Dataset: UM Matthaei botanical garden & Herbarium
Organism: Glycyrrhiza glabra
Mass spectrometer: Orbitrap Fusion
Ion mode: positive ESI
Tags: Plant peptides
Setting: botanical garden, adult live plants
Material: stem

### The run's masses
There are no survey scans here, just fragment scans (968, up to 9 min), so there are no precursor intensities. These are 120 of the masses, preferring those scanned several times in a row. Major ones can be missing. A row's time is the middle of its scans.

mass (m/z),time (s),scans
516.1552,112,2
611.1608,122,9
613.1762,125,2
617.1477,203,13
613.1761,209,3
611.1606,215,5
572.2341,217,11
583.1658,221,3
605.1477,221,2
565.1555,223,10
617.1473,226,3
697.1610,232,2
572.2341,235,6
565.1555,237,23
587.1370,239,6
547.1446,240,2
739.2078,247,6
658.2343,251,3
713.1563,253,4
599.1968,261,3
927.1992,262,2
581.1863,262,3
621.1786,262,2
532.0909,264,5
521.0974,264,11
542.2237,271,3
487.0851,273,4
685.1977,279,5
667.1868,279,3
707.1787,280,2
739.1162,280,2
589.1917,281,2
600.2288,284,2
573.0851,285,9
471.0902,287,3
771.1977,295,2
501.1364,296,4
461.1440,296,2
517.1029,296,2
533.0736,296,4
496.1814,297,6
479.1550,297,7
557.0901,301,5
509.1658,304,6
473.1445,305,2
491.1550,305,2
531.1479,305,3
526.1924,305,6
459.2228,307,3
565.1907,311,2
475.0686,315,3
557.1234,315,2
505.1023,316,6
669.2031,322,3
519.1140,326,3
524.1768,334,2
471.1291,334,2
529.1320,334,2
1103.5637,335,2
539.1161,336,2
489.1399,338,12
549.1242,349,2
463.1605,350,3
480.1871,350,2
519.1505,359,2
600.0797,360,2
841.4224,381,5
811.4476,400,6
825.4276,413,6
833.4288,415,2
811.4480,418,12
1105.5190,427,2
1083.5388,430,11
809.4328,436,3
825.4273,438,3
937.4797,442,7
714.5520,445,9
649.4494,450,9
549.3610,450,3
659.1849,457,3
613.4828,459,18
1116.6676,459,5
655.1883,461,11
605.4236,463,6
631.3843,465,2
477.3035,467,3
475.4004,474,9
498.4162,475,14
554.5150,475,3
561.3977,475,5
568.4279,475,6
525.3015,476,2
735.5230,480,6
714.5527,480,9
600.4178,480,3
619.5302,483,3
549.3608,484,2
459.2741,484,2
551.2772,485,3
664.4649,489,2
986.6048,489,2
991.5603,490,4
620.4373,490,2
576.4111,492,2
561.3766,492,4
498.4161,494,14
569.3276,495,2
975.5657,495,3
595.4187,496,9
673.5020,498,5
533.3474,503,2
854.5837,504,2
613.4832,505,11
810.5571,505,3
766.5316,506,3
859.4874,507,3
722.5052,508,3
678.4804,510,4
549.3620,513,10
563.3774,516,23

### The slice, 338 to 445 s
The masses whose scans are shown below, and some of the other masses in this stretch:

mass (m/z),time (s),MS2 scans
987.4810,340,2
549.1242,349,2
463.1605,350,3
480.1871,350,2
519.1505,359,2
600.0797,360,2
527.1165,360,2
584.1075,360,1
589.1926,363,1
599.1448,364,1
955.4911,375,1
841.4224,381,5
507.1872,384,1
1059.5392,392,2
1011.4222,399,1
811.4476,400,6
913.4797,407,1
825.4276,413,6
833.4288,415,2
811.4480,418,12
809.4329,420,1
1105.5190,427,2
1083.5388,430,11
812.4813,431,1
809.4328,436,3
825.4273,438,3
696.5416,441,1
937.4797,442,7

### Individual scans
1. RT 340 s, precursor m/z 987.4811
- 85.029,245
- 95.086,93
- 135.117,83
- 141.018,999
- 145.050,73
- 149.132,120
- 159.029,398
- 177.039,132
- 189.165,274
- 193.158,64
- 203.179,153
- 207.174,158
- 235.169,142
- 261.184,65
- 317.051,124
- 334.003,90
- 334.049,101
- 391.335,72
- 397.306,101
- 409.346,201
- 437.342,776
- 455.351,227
C48H75O21+; most likely C48H74O21 as [M+H]+. No structure assigned. Class: Prenol lipids.
Peak assignments: 85.029 = C4H5O2+ | 95.086 = C7H11+ | 135.117 = C10H15+ | 141.018 = C6H5O4+ | 145.050 = C6H9O4+ | 149.132 = C11H17+ | 159.029 = C6H7O5+ | 177.039 = C6H9O6+ | 189.165 = C14H21+ | 203.179 = C15H23+ | 207.174 = C14H23O+ | 235.169 = C15H23O2+ | 261.184 = C17H25O2+ | 317.051 = C12H13O10+ | 334.049 = C19H10O6+• | 391.335 = C29H43+ | 409.346 = C29H45O+ | 437.342 = C30H45O2+ | 455.351 = C30H47O3+

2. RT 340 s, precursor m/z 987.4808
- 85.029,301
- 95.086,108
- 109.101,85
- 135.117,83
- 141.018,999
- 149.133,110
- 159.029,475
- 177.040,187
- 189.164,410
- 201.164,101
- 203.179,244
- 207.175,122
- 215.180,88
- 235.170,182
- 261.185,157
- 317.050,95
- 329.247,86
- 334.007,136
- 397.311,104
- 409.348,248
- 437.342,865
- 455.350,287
C48H75O21+; most likely C48H74O21 as [M+H]+. No structure assigned. Class: Prenol lipids.
Peak assignments: 85.029 = C4H5O2+ | 95.086 = C7H11+ | 109.101 = C8H13+ | 135.117 = C10H15+ | 141.018 = C6H5O4+ | 149.133 = C11H17+ | 159.029 = C6H7O5+ | 177.040 = C6H9O6+ | 189.164 = C14H21+ | 201.164 = C15H21+ | 203.179 = C15H23+ | 207.175 = C14H23O+ | 215.180 = C16H23+ | 235.170 = C15H23O2+ | 261.185 = C17H25O2+ | 317.050 = C12H13O10+ | 329.247 = C22H33O2+ | 397.311 = C27H41O2+ | 409.348 = C29H45O+ | 437.342 = C30H45O2+

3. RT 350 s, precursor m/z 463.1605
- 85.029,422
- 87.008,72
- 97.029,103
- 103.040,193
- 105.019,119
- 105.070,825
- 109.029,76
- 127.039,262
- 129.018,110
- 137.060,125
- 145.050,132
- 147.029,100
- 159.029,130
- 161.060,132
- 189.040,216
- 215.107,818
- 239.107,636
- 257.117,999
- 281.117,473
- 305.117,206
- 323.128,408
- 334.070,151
C23H27O10+; most likely C23H26O10 as [M+H]+. No structure assigned. Class: Stilbenes.
Peak assignments: 85.029 = C4H5O2+ | 87.008 = C3H3O3+ | 97.029 = C5H5O2+ | 103.040 = C4H7O3+ | 105.019 = C3H5O4+ | 105.070 = C8H9+ | 109.029 = C6H5O2+ | 127.039 = C6H7O3+ | 129.018 = C5H5O4+ | 137.060 = C8H9O2+ | 145.050 = C6H9O4+ | 147.029 = C5H7O5+ | 159.029 = C6H7O5+ | 161.060 = C10H9O2+ | 189.040 = C7H9O6+ | 215.107 = C14H15O2+ | 239.107 = C16H15O2+ | 257.117 = C16H17O3+ | 281.117 = C18H17O3+ (C5H10O7 lost) | 305.117 = C20H17O3+ | 323.128 = C20H19O4+ (C3H8O6 lost) | 334.070 = C16H14O8+•
Ranked candidates for C23H26O10 [M+H]+: O=C(O)CC(=O)OCC1OC(Oc2cc(O)cc(CCc3ccccc3)c2)C(O)C(O)C1O (in silico) 0.19 | none of these 0.81

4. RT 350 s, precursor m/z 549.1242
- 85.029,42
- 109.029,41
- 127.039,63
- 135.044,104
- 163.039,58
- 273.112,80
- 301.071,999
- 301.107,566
C25H25O14+; most likely C25H24O14 as [M+H]+. No structure assigned.
Peak assignments: 85.029 = C4H5O2+ | 109.029 = C6H5O2+ | 127.039 = C6H7O3+ | 135.044 = C8H7O2+ | 163.039 = C9H7O3+ | 273.112 = C16H17O4+ | 301.071 = C16H13O6+ | 301.107 = C17H17O5+

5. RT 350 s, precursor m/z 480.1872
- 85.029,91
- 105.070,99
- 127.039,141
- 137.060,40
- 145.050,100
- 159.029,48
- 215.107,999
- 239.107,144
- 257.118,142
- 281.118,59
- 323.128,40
Elutes with scan 3, and the two masses fit one molecule, C23H26O10, as [M+H]+ there and [M+NH4]+ here. The ion is then C23H30NO10+.
Peak assignments: 85.029 = C4H5O2+ | 105.070 = C8H9+ | 127.039 = C6H7O3+ | 137.060 = C8H9O2+ | 145.050 = C6H9O4+ | 159.029 = C6H7O5+ | 215.107 = C14H15O2+ | 239.107 = C16H15O2+ | 257.118 = C16H17O3+ | 281.118 = C18H17O3+ (C5H13NO7 lost) | 323.128 = C20H19O4+
Ranked candidates for C23H26O10 [M+NH4]+: O=C(O)CC(=O)OCC1OC(Oc2cc(O)cc(CCc3ccccc3)c2)C(O)C(O)C1O (in silico) 0.20 | none of these 0.80

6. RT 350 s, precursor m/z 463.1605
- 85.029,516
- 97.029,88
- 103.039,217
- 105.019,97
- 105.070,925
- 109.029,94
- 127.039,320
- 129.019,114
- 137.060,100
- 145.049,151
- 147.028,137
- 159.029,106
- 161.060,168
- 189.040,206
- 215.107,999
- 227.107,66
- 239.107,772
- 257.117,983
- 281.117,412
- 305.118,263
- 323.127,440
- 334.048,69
C23H27O10+; most likely C23H26O10 as [M+H]+. No structure assigned. Class: Stilbenes.
Peak assignments: 85.029 = C4H5O2+ | 97.029 = C5H5O2+ | 103.039 = C4H7O3+ | 105.019 = C3H5O4+ | 105.070 = C8H9+ | 109.029 = C6H5O2+ | 127.039 = C6H7O3+ | 129.019 = C5H5O4+ | 137.060 = C8H9O2+ | 145.049 = C6H9O4+ | 147.028 = C5H7O5+ | 159.029 = C6H7O5+ | 161.060 = C10H9O2+ | 189.040 = C7H9O6+ | 215.107 = C14H15O2+ | 227.107 = C15H15O2+ | 239.107 = C16H15O2+ | 257.117 = C16H17O3+ | 281.117 = C18H17O3+ (C5H10O7 lost) | 305.118 = C20H17O3+ | 323.127 = C20H19O4+ (C3H8O6 lost)
Ranked candidates for C23H26O10 [M+H]+: O=C(O)CC(=O)OCC1OC(Oc2cc(O)cc(CCc3ccccc3)c2)C(O)C(O)C1O (in silico) 0.19 | none of these 0.81

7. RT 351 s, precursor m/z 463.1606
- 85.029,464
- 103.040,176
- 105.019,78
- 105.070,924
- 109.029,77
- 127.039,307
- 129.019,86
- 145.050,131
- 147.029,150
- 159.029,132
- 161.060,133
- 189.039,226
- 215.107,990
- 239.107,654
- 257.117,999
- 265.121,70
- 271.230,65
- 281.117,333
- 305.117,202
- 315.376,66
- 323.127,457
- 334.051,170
C23H27O10+; most likely C23H26O10 as [M+H]+. No structure assigned. Class: Stilbenes.
Peak assignments: 85.029 = C4H5O2+ | 103.040 = C4H7O3+ | 105.019 = C3H5O4+ | 105.070 = C8H9+ | 109.029 = C6H5O2+ | 127.039 = C6H7O3+ | 129.019 = C5H5O4+ | 145.050 = C6H9O4+ | 147.029 = C5H7O5+ | 159.029 = C6H7O5+ | 161.060 = C10H9O2+ | 189.039 = C7H9O6+ | 215.107 = C14H15O2+ | 239.107 = C16H15O2+ | 257.117 = C16H17O3+ | 265.121 = C18H17O2+ (C5H10O8 lost) | 281.117 = C18H17O3+ (C5H10O7 lost) | 305.117 = C20H17O3+ | 323.127 = C20H19O4+ (C3H8O6 lost)
Ranked candidates for C23H26O10 [M+H]+: O=C(O)CC(=O)OCC1OC(Oc2cc(O)cc(CCc3ccccc3)c2)C(O)C(O)C1O (in silico) 0.19 | none of these 0.81

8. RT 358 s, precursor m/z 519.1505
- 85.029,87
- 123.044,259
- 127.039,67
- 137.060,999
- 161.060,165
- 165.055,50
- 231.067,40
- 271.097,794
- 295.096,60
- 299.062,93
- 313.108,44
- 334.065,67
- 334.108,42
[M+H]+ of C25H26O12; a weak lead is 6'-Malonyl-3-Glu Medicarpin (NMR), COc1ccc2c(c1)OC1c3ccc(OC4OC(COC(=O)CC(=O)O)C(O)C(O)C4O)cc3OCC21 or something close to it. Class: Isoflavonoids.
Peak assignments: 85.029 = C4H5O2+ | 123.044 = C7H7O2+ | 127.039 = C6H7O3+ | 137.060 = C8H9O2+ | 161.060 = C10H9O2+ | 165.055 = C9H9O3+ | 271.097 = C16H15O4+ | 295.096 = C18H15O4+ | 299.062 = C9H15O11+ | 313.108 = C18H17O5+

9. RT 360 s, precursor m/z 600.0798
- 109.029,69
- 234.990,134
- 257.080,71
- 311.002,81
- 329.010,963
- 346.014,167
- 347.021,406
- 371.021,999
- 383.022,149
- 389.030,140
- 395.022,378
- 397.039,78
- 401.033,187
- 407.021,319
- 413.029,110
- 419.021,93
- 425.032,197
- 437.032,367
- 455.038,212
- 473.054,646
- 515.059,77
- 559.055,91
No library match. Tentative formulas, best first: C27H22NO13S+ 0.08. Low-mass fragments fit 109.029 C6H5O2+.

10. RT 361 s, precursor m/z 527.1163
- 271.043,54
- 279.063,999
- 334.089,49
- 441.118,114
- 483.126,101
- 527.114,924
C24H24NaO12+; most likely C24H24O12 as [M+Na]+. No structure assigned. Class: Flavonoids.
Peak assignments: 271.043 = C9H12NaO8+ | 279.063 = C15H12NaO4+ | 483.126 = C23H24NaO10+ (CO2 lost) | 527.114 = C24H24NaO12+ precursor
Ranked candidates for C24H24O12 [M+Na]+: O=C(O)CC(=O)OCC1OC(Oc2cc(O)c3c(c2)OC(c2ccccc2)CC3=O)C(O)C(O)C1O (in silico) 0.16 | none of these 0.84

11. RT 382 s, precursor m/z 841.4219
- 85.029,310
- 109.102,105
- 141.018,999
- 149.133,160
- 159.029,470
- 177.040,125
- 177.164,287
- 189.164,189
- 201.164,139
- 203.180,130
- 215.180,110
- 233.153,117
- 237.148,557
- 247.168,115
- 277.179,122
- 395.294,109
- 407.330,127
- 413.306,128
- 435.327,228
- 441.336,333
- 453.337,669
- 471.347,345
[M+H]+ of C42H64O17; a weak lead is CC12CCC3(C)C(=CCC4C5(C)CCC(OC6OC(C(=O)O)C(O)C(O)C6OC6OC(C(=O)O)C(O)C(O)C6O)C(C)(CO)C5CCC43C)C1CC(C)(C(=O)O)C(O)C2 or something close to it.
Peak assignments: 85.029 = C4H5O2+ | 109.102 = C8H13+ | 141.018 = C6H5O4+ | 149.133 = C11H17+ | 159.029 = C6H7O5+ | 177.040 = C6H9O6+ | 177.164 = C13H21+ | 189.164 = C14H21+ | 201.164 = C15H21+ | 203.180 = C15H23+ | 215.180 = C16H23+ | 233.153 = C15H21O2+ | 237.148 = C14H21O3+ | 247.168 = C16H23O2+ | 277.179 = C17H25O3+ | 395.294 = C27H39O2+ | 407.330 = C29H43O+ | 413.306 = C27H41O3+ | 435.327 = C30H43O2+ | 441.336 = C29H45O3+ | 453.337 = C30H45O3+ | 471.347 = C30H47O4+

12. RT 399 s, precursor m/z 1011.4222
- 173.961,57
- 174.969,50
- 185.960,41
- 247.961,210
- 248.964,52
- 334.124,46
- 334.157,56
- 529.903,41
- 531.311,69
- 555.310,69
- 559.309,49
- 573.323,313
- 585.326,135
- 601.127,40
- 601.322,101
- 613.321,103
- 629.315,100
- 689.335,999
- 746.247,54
C50H68NaO20+; most likely C25H34O10 as [2M+Na]+. No structure assigned. Another ion of the same compound would help confirm this.
Peak assignments: 601.127 = C21H29O20+

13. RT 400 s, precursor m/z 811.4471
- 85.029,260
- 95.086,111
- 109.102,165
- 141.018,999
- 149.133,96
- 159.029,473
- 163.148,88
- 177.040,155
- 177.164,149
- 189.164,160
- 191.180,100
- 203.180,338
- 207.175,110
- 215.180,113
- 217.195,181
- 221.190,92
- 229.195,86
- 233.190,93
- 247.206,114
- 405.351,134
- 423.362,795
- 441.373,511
[M+H]+ of C42H66O15; probably CC1(C)CC(O)C2(C)CCC3(C)C(=CCC4C5(C)CCC(OC6OC(C(=O)O)C(O)C(O)C6OC6OC(C(=O)O)C(O)C(O)C6O)C(C)(CO)C5CCC43C)C2C1 or a near isomer.
Peak assignments: 85.029 = C4H5O2+ | 95.086 = C7H11+ | 109.102 = C8H13+ | 141.018 = C6H5O4+ | 149.133 = C11H17+ | 159.029 = C6H7O5+ | 163.148 = C12H19+ | 177.040 = C6H9O6+ | 177.164 = C13H21+ | 189.164 = C14H21+ | 191.180 = C14H23+ | 203.180 = C15H23+ | 207.175 = C14H23O+ | 215.180 = C16H23+ | 217.195 = C16H25+ | 221.190 = C15H25O+ | 229.195 = C17H25+ | 233.190 = C16H25O+ | 247.206 = C17H27O+ | 405.351 = C30H45+ | 423.362 = C30H47O+ | 441.373 = C30H49O2+

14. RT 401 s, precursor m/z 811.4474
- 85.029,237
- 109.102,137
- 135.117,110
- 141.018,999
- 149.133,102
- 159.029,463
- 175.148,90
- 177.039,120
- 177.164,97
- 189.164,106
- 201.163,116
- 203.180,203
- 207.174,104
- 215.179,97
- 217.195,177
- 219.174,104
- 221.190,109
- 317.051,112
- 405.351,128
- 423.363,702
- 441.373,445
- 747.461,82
[M+H]+ of C42H66O15; probably CC1(C)CC(O)C2(C)CCC3(C)C(=CCC4C5(C)CCC(OC6OC(C(=O)O)C(O)C(O)C6OC6OC(C(=O)O)C(O)C(O)C6O)C(C)(CO)C5CCC43C)C2C1 or a near isomer.
Peak assignments: 85.029 = C4H5O2+ | 109.102 = C8H13+ | 135.117 = C10H15+ | 141.018 = C6H5O4+ | 149.133 = C11H17+ | 159.029 = C6H7O5+ | 175.148 = C13H19+ | 177.039 = C6H9O6+ | 177.164 = C13H21+ | 189.164 = C14H21+ | 201.163 = C15H21+ | 203.180 = C15H23+ | 207.174 = C14H23O+ | 215.179 = C16H23+ | 217.195 = C16H25+ | 219.174 = C15H23O+ | 221.190 = C15H25O+ | 317.051 = C12H13O10+ | 405.351 = C30H45+ | 423.363 = C30H47O+ | 441.373 = C30H49O2+

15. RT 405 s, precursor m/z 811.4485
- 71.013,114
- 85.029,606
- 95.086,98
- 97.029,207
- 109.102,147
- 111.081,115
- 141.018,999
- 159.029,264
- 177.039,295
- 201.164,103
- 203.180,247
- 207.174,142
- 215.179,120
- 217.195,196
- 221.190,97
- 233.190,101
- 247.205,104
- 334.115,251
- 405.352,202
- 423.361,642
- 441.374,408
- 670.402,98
[M+H]+ of C42H66O15; probably CC1(C)CC(O)C2(C)CCC3(C)C(=CCC4C5(C)CCC(OC6OC(C(=O)O)C(O)C(O)C6OC6OC(C(=O)O)C(O)C(O)C6O)C(C)(CO)C5CCC43C)C2C1 or a near isomer.
Peak assignments: 71.013 = C3H3O2+ | 85.029 = C4H5O2+ | 95.086 = C7H11+ | 97.029 = C5H5O2+ | 109.102 = C8H13+ | 111.081 = C7H11O+ | 141.018 = C6H5O4+ | 159.029 = C6H7O5+ | 177.039 = C6H9O6+ | 201.164 = C15H21+ | 203.180 = C15H23+ | 207.174 = C14H23O+ | 215.179 = C16H23+ | 217.195 = C16H25+ | 221.190 = C15H25O+ | 233.190 = C16H25O+ | 247.205 = C17H27O+ | 405.352 = C30H45+ | 423.361 = C30H47O+ | 441.374 = C30H49O2+

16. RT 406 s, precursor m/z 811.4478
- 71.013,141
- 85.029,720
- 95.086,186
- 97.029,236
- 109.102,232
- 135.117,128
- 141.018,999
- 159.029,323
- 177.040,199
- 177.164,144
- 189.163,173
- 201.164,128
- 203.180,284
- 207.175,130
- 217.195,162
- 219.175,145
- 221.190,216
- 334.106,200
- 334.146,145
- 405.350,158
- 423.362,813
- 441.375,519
[M+H]+ of C42H66O15; probably CC1(C)CC(O)C2(C)CCC3(C)C(=CCC4C5(C)CCC(OC6OC(C(=O)O)C(O)C(O)C6OC6OC(C(=O)O)C(O)C(O)C6O)C(C)(CO)C5CCC43C)C2C1 or a near isomer.
Peak assignments: 71.013 = C3H3O2+ | 85.029 = C4H5O2+ | 95.086 = C7H11+ | 97.029 = C5H5O2+ | 109.102 = C8H13+ | 135.117 = C10H15+ | 141.018 = C6H5O4+ | 159.029 = C6H7O5+ | 177.040 = C6H9O6+ | 177.164 = C13H21+ | 189.163 = C14H21+ | 201.164 = C15H21+ | 203.180 = C15H23+ | 207.175 = C14H23O+ | 217.195 = C16H25+ | 219.175 = C15H23O+ | 221.190 = C15H25O+ | 334.106 = C17H18O7+• | 405.350 = C30H45+ | 423.362 = C30H47O+ | 441.375 = C30H49O2+

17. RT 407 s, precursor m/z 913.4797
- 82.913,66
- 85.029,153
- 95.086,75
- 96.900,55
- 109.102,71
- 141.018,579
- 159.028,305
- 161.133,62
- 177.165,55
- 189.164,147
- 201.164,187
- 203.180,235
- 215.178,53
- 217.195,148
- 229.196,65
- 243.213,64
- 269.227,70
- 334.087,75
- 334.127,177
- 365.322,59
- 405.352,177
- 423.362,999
The ion is C46H73O18+.
Peak assignments: 85.029 = C4H5O2+ | 95.086 = C7H11+ | 109.102 = C8H13+ | 141.018 = C6H5O4+ | 159.028 = C6H7O5+ | 161.133 = C12H17+ | 189.164 = C14H21+ | 201.164 = C15H21+ | 203.180 = C15H23+ | 217.195 = C16H25+ | 229.196 = C17H25+ | 269.227 = C20H29+ | 334.127 = C14H22O9+• | 365.322 = C27H41+ | 405.352 = C30H45+ | 423.362 = C30H47O+

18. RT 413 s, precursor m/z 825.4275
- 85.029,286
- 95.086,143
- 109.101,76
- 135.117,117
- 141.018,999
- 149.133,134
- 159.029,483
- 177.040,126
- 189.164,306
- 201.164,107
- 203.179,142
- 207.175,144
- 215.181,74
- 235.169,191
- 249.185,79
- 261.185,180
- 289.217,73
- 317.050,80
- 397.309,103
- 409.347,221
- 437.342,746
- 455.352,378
C42H65O16+; most likely C42H64O16 as [M+H]+. No structure assigned. Class: Prenol lipids.
Peak assignments: 85.029 = C4H5O2+ | 95.086 = C7H11+ | 109.101 = C8H13+ | 135.117 = C10H15+ | 141.018 = C6H5O4+ | 149.133 = C11H17+ | 159.029 = C6H7O5+ | 177.040 = C6H9O6+ | 189.164 = C14H21+ | 201.164 = C15H21+ | 203.179 = C15H23+ | 207.175 = C14H23O+ | 215.181 = C16H23+ | 235.169 = C15H23O2+ | 249.185 = C16H25O2+ | 261.185 = C17H25O2+ | 289.217 = C19H29O2+ | 317.050 = C12H13O10+ | 397.309 = C27H41O2+ | 409.347 = C29H45O+ | 437.342 = C30H45O2+ | 455.352 = C30H47O3+

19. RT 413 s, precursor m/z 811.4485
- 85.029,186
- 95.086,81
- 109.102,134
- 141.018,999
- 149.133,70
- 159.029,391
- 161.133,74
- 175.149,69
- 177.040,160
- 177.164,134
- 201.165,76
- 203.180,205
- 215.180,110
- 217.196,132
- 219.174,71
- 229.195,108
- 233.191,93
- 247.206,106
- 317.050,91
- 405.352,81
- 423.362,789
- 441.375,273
[M+H]+ of C42H66O15; probably CC1(C)CC(O)C2(C)CCC3(C)C(=CCC4C5(C)CCC(OC6OC(C(=O)O)C(O)C(O)C6OC6OC(C(=O)O)C(O)C(O)C6O)C(C)(CO)C5CCC43C)C2C1 or a near isomer.
Peak assignments: 85.029 = C4H5O2+ | 95.086 = C7H11+ | 109.102 = C8H13+ | 141.018 = C6H5O4+ | 149.133 = C11H17+ | 159.029 = C6H7O5+ | 161.133 = C12H17+ | 175.149 = C13H19+ | 177.040 = C6H9O6+ | 177.164 = C13H21+ | 201.165 = C15H21+ | 203.180 = C15H23+ | 215.180 = C16H23+ | 217.196 = C16H25+ | 219.174 = C15H23O+ | 229.195 = C17H25+ | 233.191 = C16H25O+ | 247.206 = C17H27O+ | 317.050 = C12H13O10+ | 405.352 = C30H45+ | 423.362 = C30H47O+ | 441.375 = C30H49O2+

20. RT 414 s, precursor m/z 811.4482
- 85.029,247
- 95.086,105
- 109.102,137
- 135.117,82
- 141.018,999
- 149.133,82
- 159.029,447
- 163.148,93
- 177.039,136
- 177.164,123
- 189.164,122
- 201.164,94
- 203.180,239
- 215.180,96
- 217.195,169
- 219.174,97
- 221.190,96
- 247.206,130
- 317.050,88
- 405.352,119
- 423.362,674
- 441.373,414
[M+H]+ of C42H66O15; probably CC1(C)CC(O)C2(C)CCC3(C)C(=CCC4C5(C)CCC(OC6OC(C(=O)O)C(O)C(O)C6OC6OC(C(=O)O)C(O)C(O)C6O)C(C)(CO)C5CCC43C)C2C1 or a near isomer.
Peak assignments: 85.029 = C4H5O2+ | 95.086 = C7H11+ | 109.102 = C8H13+ | 135.117 = C10H15+ | 141.018 = C6H5O4+ | 149.133 = C11H17+ | 159.029 = C6H7O5+ | 163.148 = C12H19+ | 177.039 = C6H9O6+ | 177.164 = C13H21+ | 189.164 = C14H21+ | 201.164 = C15H21+ | 203.180 = C15H23+ | 215.180 = C16H23+ | 217.195 = C16H25+ | 219.174 = C15H23O+ | 221.190 = C15H25O+ | 247.206 = C17H27O+ | 317.050 = C12H13O10+ | 405.352 = C30H45+ | 423.362 = C30H47O+ | 441.373 = C30H49O2+

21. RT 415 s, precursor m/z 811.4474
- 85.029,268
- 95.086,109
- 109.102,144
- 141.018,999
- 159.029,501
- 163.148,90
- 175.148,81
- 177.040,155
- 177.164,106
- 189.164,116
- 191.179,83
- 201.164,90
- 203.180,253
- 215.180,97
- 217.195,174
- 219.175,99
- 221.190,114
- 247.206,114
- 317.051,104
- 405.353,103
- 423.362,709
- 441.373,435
[M+H]+ of C42H66O15; probably CC1(C)CC(O)C2(C)CCC3(C)C(=CCC4C5(C)CCC(OC6OC(C(=O)O)C(O)C(O)C6OC6OC(C(=O)O)C(O)C(O)C6O)C(C)(CO)C5CCC43C)C2C1 or a near isomer.
Peak assignments: 85.029 = C4H5O2+ | 95.086 = C7H11+ | 109.102 = C8H13+ | 141.018 = C6H5O4+ | 159.029 = C6H7O5+ | 163.148 = C12H19+ | 175.148 = C13H19+ | 177.040 = C6H9O6+ | 177.164 = C13H21+ | 189.164 = C14H21+ | 191.179 = C14H23+ | 201.164 = C15H21+ | 203.180 = C15H23+ | 215.180 = C16H23+ | 217.195 = C16H25+ | 219.175 = C15H23O+ | 221.190 = C15H25O+ | 247.206 = C17H27O+ | 317.051 = C12H13O10+ | 405.353 = C30H45+ | 423.362 = C30H47O+ | 441.373 = C30H49O2+

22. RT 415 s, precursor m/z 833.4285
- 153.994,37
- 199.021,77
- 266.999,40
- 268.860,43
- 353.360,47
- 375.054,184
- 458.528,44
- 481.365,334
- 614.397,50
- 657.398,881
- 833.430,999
Appears at about the same time as scan 19, and the two masses fit one molecule, C42H66O15, as [M+H]+ there and [M+Na]+ here. [M+Na]+ of C42H66O15; a weak lead is CC1(C)CC(O)C2(C)CCC3(C)C(=CCC4C5(C)CCC(OC6OC(C(=O)O)C(O)C(O)C6OC6OC(C(=O)O)C(O)C(O)C6O)C(C)(CO)C5CCC43C)C2C1 or something close to it. Class: Prenol lipids.
Peak assignments: 199.021 = C6H8NaO6+ | 266.999 = C7H7O11+ | 375.054 = C12H16NaO12+ | 481.365 = C30H50NaO3+ | 657.398 = C36H58NaO9+ (C6H8O6 lost) | 833.430 = C42H66NaO15+ precursor

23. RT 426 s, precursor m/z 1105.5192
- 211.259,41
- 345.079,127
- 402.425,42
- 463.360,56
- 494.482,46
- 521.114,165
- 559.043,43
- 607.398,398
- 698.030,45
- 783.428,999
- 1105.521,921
[M+Na]+ of C54H82O22; probably AzIII, CC1=C(O)C(=O)CC(OC2CC(C)(C)CC3C4=CCC5C6(C)CCC(OC7OC(C(=O)O)C(O)C(O)C7OC7OC(C(=O)O)C(O)C(O)C7OC7OC(C)C(O)C(O)C7O)C(C)(CO)C6CCC5(C)C4(C)CCC23C)O1 or a near isomer. Another ion of the same compound would help confirm this.
Peak assignments: 345.079 = C12H18NaO10+ | 463.360 = C32H47O2+ | 1105.521 = C54H82NaO22+ precursor

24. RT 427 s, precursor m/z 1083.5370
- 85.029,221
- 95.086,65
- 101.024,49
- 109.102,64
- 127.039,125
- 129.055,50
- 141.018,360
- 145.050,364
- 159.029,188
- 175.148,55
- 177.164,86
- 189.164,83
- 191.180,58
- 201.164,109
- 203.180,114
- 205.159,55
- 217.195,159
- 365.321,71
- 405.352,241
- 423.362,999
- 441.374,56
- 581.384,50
Comes out with scan 23, and together they fit one molecule, C54H82O22, as [M+Na]+ there and [M+H]+ here. [M+H]+ of C54H82O22; probably AzIII, CC1=C(O)C(=O)CC(OC2CC(C)(C)CC3C4=CCC5C6(C)CCC(OC7OC(C(=O)O)C(O)C(O)C7OC7OC(C(=O)O)C(O)C(O)C7OC7OC(C)C(O)C(O)C7O)C(C)(CO)C6CCC5(C)C4(C)CCC23C)O1 or a near isomer. Class: Prenol lipids.
Peak assignments: 85.029 = C4H5O2+ | 95.086 = C7H11+ | 101.024 = C4H5O3+ | 109.102 = C8H13+ | 127.039 = C6H7O3+ | 129.055 = C6H9O3+ | 141.018 = C6H5O4+ | 145.050 = C6H9O4+ | 159.029 = C6H7O5+ | 175.148 = C13H19+ | 177.164 = C13H21+ | 189.164 = C14H21+ | 191.180 = C14H23+ | 201.164 = C15H21+ | 203.180 = C15H23+ | 205.159 = C14H21O+ | 217.195 = C16H25+ | 365.321 = C27H41+ | 405.352 = C30H45+ | 423.362 = C30H47O+ | 441.374 = C30H49O2+

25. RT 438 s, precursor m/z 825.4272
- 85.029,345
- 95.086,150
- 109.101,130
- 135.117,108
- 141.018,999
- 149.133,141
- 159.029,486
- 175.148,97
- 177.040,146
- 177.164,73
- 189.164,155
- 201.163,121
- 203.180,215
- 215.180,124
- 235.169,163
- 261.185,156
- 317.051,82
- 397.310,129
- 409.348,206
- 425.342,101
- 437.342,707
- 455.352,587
C42H65O16+; most likely C42H64O16 as [M+H]+. No structure assigned. Class: Prenol lipids.
Peak assignments: 85.029 = C4H5O2+ | 95.086 = C7H11+ | 109.101 = C8H13+ | 135.117 = C10H15+ | 141.018 = C6H5O4+ | 149.133 = C11H17+ | 159.029 = C6H7O5+ | 175.148 = C13H19+ | 177.040 = C6H9O6+ | 177.164 = C13H21+ | 189.164 = C14H21+ | 201.163 = C15H21+ | 203.180 = C15H23+ | 215.180 = C16H23+ | 235.169 = C15H23O2+ | 261.185 = C17H25O2+ | 317.051 = C12H13O10+ | 397.310 = C27H41O2+ | 409.348 = C29H45O+ | 425.342 = C29H45O2+ | 437.342 = C30H45O2+ | 455.352 = C30H47O3+

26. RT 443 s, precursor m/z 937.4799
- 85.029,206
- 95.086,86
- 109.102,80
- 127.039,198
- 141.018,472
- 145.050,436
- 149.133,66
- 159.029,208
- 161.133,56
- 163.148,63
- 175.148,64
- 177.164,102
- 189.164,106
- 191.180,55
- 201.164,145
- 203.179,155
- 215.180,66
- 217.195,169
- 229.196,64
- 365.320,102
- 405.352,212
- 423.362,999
The ion is C48H73O18+.
Peak assignments: 85.029 = C4H5O2+ | 95.086 = C7H11+ | 109.102 = C8H13+ | 127.039 = C6H7O3+ | 141.018 = C6H5O4+ | 145.050 = C6H9O4+ | 149.133 = C11H17+ | 159.029 = C6H7O5+ | 161.133 = C12H17+ | 163.148 = C12H19+ | 175.148 = C13H19+ | 177.164 = C13H21+ | 189.164 = C14H21+ | 191.180 = C14H23+ | 201.164 = C15H21+ | 203.179 = C15H23+ | 215.180 = C16H23+ | 217.195 = C16H25+ | 229.196 = C17H25+ | 365.320 = C27H41+ | 405.352 = C30H45+ | 423.362 = C30H47O+

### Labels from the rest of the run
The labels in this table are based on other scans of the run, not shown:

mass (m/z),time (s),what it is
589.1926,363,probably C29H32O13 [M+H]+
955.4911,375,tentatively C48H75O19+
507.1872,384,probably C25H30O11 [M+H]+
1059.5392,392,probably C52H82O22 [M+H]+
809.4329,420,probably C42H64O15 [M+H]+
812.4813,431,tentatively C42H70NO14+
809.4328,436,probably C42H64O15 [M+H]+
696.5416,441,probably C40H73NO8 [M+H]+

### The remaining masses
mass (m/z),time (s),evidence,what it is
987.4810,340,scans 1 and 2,probably C48H74O21 [M+H]+
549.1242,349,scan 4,probably C25H24O14 [M+H]+
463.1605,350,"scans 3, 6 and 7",probably C23H26O10 [M+H]+
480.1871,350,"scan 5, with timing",probably [M+NH4]+ of the molecule that gives 463.1605 (C23H26O10)
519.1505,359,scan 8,"tentatively 6'-Malonyl-3-Glu Medicarpin (NMR) or an isomer, C25H26O12 [M+H]+"
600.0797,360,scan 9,not assigned
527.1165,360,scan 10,probably C24H24O12 [M+Na]+
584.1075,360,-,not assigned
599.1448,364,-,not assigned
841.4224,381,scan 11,"tentatively CC12CCC3(C)C(=CCC4C5(C)CCC(OC6OC(C(=O)O)C(O)C(O)C6OC6OC(C(=O)O)C(O)C(O)C6O)C(C)(CO)C5CCC43C)C1CC(C)(C(=O)O)C(O)C2 or an isomer, C42H64O17 [M+H]+"
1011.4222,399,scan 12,probably C25H34O10 [2M+Na]+
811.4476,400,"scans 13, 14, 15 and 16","likely CC1(C)CC(O)C2(C)CCC3(C)C(=CCC4C5(C)CCC(OC6OC(C(=O)O)C(O)C(O)C6OC6OC(C(=O)O)C(O)C(O)C6O)C(C)(CO)C5CCC43C)C2C1 or an isomer, C42H66O15 [M+H]+"
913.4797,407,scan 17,C46H73O18+
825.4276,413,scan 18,probably C42H64O16 [M+H]+
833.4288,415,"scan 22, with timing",probably [M+Na]+ of the molecule that gives 811.4480 (C42H66O15)
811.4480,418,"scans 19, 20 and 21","likely CC1(C)CC(O)C2(C)CCC3(C)C(=CCC4C5(C)CCC(OC6OC(C(=O)O)C(O)C(O)C6OC6OC(C(=O)O)C(O)C(O)C6O)C(C)(CO)C5CCC43C)C2C1 or an isomer, C42H66O15 [M+H]+"
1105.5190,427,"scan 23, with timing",probably [M+Na]+ of the molecule that gives 1083.5388 (likely AzIII or an isomer)
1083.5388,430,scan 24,"likely AzIII or an isomer, C54H82O22 [M+H]+"
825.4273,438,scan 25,probably C42H64O16 [M+H]+
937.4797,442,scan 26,C48H73O18+

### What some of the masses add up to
- At 350 s, 2 masses probably come from one molecule, C23H26O10: 463.1605 [M+H]+ and 480.1871 [M+NH4]+.
- At 418 s, 2 masses probably come from one molecule, likely CC1(C)CC(O)C2(C)CCC3(C)C(=CCC4C5(C)CCC(OC6OC(C(=O)O)C(O)C(O)C6OC6OC(C(=O)O)C(O)C(O)C6O)C(C)(CO)C5CCC43C)C2C1 or an isomer (C42H66O15): 811.4480 [M+H]+ and 833.4288 [M+Na]+.
- At 430 s, 2 masses probably come from one molecule, likely AzIII or an isomer (C54H82O22): 1083.5388 [M+H]+ and 1105.5190 [M+Na]+.